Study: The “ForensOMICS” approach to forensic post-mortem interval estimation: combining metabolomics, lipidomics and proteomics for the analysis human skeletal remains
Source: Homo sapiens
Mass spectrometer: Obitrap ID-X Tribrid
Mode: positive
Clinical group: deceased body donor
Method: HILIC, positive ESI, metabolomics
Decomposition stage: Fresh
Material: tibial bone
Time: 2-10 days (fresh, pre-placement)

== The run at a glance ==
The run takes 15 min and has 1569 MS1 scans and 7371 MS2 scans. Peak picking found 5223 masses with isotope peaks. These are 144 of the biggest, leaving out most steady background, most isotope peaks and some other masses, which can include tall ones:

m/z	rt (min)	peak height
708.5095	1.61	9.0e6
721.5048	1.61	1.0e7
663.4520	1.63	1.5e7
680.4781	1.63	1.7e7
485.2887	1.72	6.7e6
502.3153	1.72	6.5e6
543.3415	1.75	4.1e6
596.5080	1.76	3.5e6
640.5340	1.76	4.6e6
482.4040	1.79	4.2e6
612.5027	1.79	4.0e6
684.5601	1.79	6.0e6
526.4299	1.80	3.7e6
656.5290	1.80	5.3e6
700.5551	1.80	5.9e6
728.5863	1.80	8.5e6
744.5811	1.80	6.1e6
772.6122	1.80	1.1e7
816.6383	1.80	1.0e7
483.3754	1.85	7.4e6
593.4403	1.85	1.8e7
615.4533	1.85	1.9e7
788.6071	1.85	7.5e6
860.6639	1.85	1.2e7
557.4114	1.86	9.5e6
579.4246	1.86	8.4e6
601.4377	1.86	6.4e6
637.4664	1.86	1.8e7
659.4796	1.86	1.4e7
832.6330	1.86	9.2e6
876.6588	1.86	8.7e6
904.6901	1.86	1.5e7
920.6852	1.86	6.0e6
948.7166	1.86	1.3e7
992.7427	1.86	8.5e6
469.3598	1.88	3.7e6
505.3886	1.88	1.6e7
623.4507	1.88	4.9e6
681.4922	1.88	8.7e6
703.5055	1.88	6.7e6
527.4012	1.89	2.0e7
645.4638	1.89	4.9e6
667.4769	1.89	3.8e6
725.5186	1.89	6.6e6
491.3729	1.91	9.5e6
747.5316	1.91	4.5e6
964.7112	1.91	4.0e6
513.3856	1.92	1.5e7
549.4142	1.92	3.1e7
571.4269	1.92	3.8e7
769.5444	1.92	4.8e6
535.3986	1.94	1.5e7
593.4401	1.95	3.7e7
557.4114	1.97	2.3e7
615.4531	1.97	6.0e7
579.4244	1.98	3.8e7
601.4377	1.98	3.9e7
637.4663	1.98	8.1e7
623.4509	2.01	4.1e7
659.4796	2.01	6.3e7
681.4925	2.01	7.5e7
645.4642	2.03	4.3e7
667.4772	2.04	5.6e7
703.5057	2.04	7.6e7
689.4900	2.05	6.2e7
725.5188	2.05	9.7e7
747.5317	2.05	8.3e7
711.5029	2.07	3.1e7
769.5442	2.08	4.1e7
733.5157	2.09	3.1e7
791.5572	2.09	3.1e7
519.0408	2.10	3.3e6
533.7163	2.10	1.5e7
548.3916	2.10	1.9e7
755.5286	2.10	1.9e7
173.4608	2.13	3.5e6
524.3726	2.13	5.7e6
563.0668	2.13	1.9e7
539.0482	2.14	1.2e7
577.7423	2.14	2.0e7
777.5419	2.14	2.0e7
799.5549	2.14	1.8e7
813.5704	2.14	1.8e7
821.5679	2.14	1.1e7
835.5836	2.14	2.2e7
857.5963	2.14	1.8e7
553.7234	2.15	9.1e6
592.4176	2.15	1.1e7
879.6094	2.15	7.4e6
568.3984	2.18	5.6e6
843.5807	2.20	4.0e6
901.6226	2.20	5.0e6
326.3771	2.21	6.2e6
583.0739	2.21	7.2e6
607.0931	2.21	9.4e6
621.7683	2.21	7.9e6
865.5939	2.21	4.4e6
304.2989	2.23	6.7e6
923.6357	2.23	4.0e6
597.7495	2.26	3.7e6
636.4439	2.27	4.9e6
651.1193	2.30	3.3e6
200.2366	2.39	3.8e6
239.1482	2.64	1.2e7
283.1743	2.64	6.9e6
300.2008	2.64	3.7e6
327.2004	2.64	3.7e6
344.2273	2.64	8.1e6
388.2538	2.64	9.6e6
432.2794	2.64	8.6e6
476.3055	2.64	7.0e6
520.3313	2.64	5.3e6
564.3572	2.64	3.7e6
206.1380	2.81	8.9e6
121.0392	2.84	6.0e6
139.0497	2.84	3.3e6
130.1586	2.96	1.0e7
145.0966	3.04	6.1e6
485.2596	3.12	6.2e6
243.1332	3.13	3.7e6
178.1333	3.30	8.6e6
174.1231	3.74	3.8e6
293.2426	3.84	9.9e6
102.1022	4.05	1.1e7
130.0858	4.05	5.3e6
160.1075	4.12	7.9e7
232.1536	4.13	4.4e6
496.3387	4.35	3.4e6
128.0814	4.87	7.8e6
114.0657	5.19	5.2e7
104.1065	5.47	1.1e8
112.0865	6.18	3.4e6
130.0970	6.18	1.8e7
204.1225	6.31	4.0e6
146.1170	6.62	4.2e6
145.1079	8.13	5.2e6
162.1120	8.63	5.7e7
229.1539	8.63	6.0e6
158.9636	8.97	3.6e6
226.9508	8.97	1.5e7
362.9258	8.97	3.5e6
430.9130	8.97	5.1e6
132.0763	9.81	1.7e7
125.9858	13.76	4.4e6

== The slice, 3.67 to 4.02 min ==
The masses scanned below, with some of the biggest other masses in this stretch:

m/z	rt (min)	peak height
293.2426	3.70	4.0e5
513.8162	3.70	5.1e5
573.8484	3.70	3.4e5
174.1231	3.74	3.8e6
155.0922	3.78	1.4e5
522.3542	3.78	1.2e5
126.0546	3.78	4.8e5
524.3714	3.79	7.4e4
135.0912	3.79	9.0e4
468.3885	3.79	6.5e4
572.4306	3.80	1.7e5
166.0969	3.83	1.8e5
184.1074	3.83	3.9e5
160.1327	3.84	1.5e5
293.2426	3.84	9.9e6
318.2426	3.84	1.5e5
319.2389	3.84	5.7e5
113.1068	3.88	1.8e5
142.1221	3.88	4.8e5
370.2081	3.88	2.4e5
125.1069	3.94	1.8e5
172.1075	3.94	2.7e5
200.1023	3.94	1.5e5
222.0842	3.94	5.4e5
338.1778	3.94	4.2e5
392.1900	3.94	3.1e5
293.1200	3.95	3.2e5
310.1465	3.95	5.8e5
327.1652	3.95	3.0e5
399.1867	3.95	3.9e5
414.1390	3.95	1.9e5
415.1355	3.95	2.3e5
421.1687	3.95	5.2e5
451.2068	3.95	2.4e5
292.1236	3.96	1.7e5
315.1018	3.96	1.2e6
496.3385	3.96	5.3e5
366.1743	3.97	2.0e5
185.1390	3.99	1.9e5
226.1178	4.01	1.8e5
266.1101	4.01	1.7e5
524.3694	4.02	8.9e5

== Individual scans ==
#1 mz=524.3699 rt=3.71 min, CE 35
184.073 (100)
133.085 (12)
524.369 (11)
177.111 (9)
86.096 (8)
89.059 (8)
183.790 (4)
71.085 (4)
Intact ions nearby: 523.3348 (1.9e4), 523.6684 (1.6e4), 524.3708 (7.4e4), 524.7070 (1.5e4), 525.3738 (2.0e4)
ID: Composition C26H55NO7P+; not identified further. Class: Glycerophospholipids.
Peaks:
71.085: C5H11+
86.096: C5H12N+
184.073: C5H15NO4P+
524.369: C26H55NO7P+ (precursor)

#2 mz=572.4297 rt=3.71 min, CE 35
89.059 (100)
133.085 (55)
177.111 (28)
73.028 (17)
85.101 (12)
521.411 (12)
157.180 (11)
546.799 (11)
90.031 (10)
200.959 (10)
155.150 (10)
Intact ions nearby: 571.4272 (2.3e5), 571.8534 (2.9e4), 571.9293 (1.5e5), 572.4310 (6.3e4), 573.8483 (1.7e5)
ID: No confident formula. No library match. The spectrum may be mixed.

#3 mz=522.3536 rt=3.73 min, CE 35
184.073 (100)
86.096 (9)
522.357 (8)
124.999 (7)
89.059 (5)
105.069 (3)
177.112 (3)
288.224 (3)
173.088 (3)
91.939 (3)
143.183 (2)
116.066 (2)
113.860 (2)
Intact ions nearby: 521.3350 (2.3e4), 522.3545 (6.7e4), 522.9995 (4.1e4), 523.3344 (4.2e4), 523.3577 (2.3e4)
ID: Composition C26H53NO7P+; not identified further. Class: Glycerophospholipids.
Peaks:
86.096: C5H12N+
124.999: C2H6O4P+
184.073: C5H15NO4P+
522.357: C26H53NO7P+ (precursor)

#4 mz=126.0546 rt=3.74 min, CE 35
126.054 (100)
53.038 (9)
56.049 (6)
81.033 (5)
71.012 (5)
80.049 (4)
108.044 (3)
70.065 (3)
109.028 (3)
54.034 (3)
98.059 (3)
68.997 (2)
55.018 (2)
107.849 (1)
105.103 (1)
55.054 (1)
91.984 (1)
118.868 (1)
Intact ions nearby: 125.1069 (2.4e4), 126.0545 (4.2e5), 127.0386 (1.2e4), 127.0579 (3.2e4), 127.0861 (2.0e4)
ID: Composition C6H8NO2+; not identified further.
Peaks:
53.038: C4H5+
54.034: C3H4N+
55.018: C3H3O+
55.054: C4H7+
56.049: C3H6N+
68.997: C3HO2+
70.065: C4H8N+
71.012: C3H3O2+
80.049: C5H6N+
81.033: C5H5O+
98.059: C5H8NO+
108.044: C6H6NO+
109.028: C6H5O2+
126.054: C6H8NO2+ (precursor)

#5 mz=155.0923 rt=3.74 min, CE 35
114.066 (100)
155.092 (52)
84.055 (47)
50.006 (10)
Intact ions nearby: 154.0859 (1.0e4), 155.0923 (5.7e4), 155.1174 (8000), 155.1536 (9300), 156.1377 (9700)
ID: Composition C6H11N4O+; not identified further.
Peaks:
84.055: C3H6N3+
114.066: C4H8N3O+
155.092: C6H11N4O+ (precursor)

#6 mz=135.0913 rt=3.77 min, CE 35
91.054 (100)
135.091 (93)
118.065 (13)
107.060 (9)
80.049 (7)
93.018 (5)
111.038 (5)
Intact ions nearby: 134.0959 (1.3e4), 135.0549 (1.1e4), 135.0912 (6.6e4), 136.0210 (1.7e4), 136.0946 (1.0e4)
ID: Ion C8H11N2+, likely [M+H]+ of C8H10N2; structure open. Class: Benzene and substituted derivatives.
Peaks:
80.049: C5H6N+
91.054: C7H7+
107.060: C6H7N2+
118.065: C8H8N+
135.091: C8H11N2+ (precursor)
Structure candidates for C8H10N2 [M+H]+, most likely first:
Benzeneethanimidamide, N=C(N)Cc1ccccc1 46%
none of these 54%

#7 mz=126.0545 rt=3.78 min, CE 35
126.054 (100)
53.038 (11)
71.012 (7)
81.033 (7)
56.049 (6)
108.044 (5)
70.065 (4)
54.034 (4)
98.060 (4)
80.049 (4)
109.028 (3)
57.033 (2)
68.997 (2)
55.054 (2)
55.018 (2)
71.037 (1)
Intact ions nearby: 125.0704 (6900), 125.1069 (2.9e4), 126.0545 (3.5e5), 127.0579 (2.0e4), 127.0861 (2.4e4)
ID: Composition C6H8NO2+; not identified further.
Peaks:
53.038: C4H5+
54.034: C3H4N+
55.018: C3H3O+
55.054: C4H7+
56.049: C3H6N+
57.033: C3H5O+
68.997: C3HO2+
70.065: C4H8N+
71.012: C3H3O2+
80.049: C5H6N+
81.033: C5H5O+
98.060: C5H8NO+
108.044: C6H6NO+
109.028: C6H5O2+
126.054: C6H8NO2+ (precursor)

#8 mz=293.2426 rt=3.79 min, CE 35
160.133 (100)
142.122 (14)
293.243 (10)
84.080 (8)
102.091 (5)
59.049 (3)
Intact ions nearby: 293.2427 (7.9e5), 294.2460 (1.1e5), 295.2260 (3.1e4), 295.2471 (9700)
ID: Putatively Edetol (C14H32N2O4, [M+H]+): CC(O)CN(CCN(CC(C)O)CC(C)O)CC(C)O. (Organonitrogen compounds).
Peaks:
59.049: C3H7O+
84.080: C5H10N+
102.091: C5H12NO+
142.122: C8H16NO+
160.133: C8H18NO2+
293.243: C14H33N2O4+ (precursor)

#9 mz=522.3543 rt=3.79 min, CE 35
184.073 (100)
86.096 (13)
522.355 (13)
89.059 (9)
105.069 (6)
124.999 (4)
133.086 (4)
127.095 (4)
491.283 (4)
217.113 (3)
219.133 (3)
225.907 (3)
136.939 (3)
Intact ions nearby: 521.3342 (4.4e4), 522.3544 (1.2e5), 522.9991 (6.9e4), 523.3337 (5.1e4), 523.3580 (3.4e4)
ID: Composition C26H53NO7P+; not identified further. Class: Glycerophospholipids.
Peaks:
86.096: C5H12N+
105.069: C8H9+
124.999: C2H6O4P+
184.073: C5H15NO4P+
522.355: C26H53NO7P+ (precursor)

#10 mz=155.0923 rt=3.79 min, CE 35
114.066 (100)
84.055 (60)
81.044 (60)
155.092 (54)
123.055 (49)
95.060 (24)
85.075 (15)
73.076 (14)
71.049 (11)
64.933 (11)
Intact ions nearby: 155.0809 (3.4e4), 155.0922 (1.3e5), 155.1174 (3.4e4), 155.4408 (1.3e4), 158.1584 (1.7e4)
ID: Best ion formula, uncertain: C6H11N4O+.
Peaks:
71.049: C4H7O+
73.076: C3H9N2+
81.044: C4H5N2+
84.055: C3H6N3+
85.075: C4H9N2+
95.060: C5H7N2+
114.066: C4H8N3O+
155.092: C6H11N4O+ (precursor)

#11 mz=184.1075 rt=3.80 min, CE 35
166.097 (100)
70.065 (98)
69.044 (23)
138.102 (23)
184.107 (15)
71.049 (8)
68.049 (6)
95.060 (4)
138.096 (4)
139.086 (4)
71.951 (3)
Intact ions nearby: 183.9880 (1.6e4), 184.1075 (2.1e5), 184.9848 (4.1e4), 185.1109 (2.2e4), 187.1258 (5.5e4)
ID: Composition C8H14N3O2+; not identified further.
Peaks:
68.049: C4H6N+
69.044: C3H5N2+
70.065: C4H8N+
71.049: C4H7O+
95.060: C5H7N2+
138.102: C7H12N3+
166.097: C8H12N3O+
184.107: C8H14N3O2+ (precursor)

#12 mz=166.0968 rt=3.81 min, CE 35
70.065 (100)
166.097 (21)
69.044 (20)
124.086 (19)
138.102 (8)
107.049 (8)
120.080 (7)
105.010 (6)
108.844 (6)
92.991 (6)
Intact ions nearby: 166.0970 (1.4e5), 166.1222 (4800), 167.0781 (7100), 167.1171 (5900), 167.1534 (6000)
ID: Appears at about the same time as scan 11, which has this ion among its fragments, so it may be a piece broken off in the ion source. Going by this scan only: Composition C8H12N3O+; not identified further.
Peaks:
69.044: C3H5N2+
70.065: C4H8N+
107.049: C7H7O+
124.086: C6H10N3+
138.102: C7H12N3+
166.097: C8H12N3O+ (precursor)

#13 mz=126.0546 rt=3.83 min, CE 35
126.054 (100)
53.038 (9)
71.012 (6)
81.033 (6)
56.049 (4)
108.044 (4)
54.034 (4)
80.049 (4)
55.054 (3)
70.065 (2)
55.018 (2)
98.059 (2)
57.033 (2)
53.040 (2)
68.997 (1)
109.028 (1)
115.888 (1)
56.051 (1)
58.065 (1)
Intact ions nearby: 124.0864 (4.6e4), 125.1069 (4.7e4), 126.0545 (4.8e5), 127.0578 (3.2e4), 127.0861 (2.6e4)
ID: Composition C6H8NO2+; not identified further.
Peaks:
53.038: C4H5+
54.034: C3H4N+
55.018: C3H3O+
55.054: C4H7+
56.049: C3H6N+
57.033: C3H5O+
68.997: C3HO2+
70.065: C4H8N+
71.012: C3H3O2+
80.049: C5H6N+
81.033: C5H5O+
98.059: C5H8NO+
108.044: C6H6NO+
109.028: C6H5O2+
126.054: C6H8NO2+ (precursor)

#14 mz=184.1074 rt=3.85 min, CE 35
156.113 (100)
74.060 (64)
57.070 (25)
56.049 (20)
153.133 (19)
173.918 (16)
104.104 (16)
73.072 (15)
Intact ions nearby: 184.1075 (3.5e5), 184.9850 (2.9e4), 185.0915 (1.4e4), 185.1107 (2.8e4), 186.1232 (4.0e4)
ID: Composition C8H14N3O2+; not identified further.
Peaks:
56.049: C3H6N+
57.070: C4H9+
74.060: C3H8NO+
156.113: C7H14N3O+

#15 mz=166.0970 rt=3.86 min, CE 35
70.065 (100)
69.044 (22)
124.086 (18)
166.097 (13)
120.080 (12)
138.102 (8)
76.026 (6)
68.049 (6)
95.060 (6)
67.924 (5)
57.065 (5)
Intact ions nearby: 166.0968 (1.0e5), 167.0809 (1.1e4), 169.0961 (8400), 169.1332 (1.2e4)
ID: Comes out with scan 11, which has this ion among its fragments, so it may be a piece broken off in the ion source. Without that clue: Composition C8H12N3O+; not identified further.
Peaks:
68.049: C4H6N+
69.044: C3H5N2+
70.065: C4H8N+
95.060: C5H7N2+
124.086: C6H10N3+
138.102: C7H12N3+
166.097: C8H12N3O+ (precursor)

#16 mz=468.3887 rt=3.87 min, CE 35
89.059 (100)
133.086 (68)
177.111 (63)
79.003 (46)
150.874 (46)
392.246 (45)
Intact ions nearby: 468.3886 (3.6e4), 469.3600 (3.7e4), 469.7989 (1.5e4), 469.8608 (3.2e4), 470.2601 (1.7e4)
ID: Ion C24H54NO7+, likely [M+NH4]+ of C24H50O7; structure open. Class: Organooxygen compounds.
Structure candidates for C24H50O7 [M+NH4]+, most likely first:
Hexaethylene glycol monododecyl ether, CCCCCCCCCCCCOCCOCCOCCOCCOCCOCCO 46%
none of these 54%

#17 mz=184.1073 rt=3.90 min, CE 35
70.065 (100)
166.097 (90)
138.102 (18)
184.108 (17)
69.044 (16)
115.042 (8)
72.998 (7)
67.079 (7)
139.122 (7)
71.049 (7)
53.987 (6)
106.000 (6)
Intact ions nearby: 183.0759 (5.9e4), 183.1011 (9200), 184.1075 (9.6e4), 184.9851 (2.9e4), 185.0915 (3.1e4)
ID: Composition C8H14N3O2+; not identified further.
Peaks:
69.044: C3H5N2+
70.065: C4H8N+
71.049: C4H7O+
138.102: C7H12N3+
166.097: C8H12N3O+
184.108: C8H14N3O2+ (precursor)

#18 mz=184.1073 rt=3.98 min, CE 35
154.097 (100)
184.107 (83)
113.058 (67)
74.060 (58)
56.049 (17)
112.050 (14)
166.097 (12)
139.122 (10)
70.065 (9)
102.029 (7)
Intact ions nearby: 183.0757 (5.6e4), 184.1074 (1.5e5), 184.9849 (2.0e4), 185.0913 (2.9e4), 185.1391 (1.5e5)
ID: Composition C8H14N3O2+; not identified further.
Peaks:
56.049: C3H6N+
70.065: C4H8N+
74.060: C3H8NO+
112.050: C4H6N3O+
154.097: C7H12N3O+
166.097: C8H12N3O+
184.107: C8H14N3O2+ (precursor)

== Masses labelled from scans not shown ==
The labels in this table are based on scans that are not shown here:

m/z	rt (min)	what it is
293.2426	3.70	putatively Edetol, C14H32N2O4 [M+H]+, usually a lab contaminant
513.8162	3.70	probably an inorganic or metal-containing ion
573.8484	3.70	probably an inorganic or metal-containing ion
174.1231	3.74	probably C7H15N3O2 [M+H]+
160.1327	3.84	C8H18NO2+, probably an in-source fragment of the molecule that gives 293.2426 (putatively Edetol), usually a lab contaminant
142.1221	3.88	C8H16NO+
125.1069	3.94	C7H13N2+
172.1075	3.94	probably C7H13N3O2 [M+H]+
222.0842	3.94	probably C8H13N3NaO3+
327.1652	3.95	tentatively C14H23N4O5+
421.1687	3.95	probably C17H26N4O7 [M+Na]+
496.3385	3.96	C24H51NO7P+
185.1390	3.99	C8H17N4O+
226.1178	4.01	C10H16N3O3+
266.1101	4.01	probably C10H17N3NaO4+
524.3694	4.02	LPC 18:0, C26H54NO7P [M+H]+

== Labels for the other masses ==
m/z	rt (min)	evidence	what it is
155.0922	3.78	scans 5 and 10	C6H11N4O+
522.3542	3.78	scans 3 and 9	C26H53NO7P+
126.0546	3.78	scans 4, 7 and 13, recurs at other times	C6H8NO2+ (perhaps background, or a peak's tail)
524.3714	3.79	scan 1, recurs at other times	C26H55NO7P+ (perhaps background, or a peak's tail)
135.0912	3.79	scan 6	probably C8H10N2 [M+H]+
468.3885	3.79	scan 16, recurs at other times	probably C24H50O7 [M+NH4]+ (perhaps background, or a peak's tail)
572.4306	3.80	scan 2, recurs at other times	unlabelled (perhaps background, or a peak's tail)
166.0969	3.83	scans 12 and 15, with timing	C8H12N3O+, probably an in-source fragment of the molecule that gives 184.1074 (C8H14N3O2+)
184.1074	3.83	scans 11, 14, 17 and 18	C8H14N3O2+
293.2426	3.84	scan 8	putatively Edetol, C14H32N2O4 [M+H]+, usually a lab contaminant
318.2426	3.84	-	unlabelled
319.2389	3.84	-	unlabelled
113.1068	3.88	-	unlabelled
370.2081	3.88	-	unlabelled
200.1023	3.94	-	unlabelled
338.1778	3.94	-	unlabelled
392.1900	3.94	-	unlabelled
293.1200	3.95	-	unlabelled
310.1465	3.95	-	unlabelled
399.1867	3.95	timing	probably [M+H]+ of the molecule that gives 421.1687 (C17H26N4O7)
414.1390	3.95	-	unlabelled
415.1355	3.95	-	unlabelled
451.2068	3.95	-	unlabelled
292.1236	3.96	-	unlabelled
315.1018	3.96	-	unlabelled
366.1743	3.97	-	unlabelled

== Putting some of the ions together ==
- At 3.84 min, 2 masses probably come from one molecule, putatively Edetol (C14H32N2O4), usually a lab contaminant: 293.2426 [M+H]+ and 160.1327 fragment.
- At 3.95 min, 2 masses probably come from one molecule, C17H26N4O7: 421.1687 [M+Na]+ and 399.1867 [M+H]+.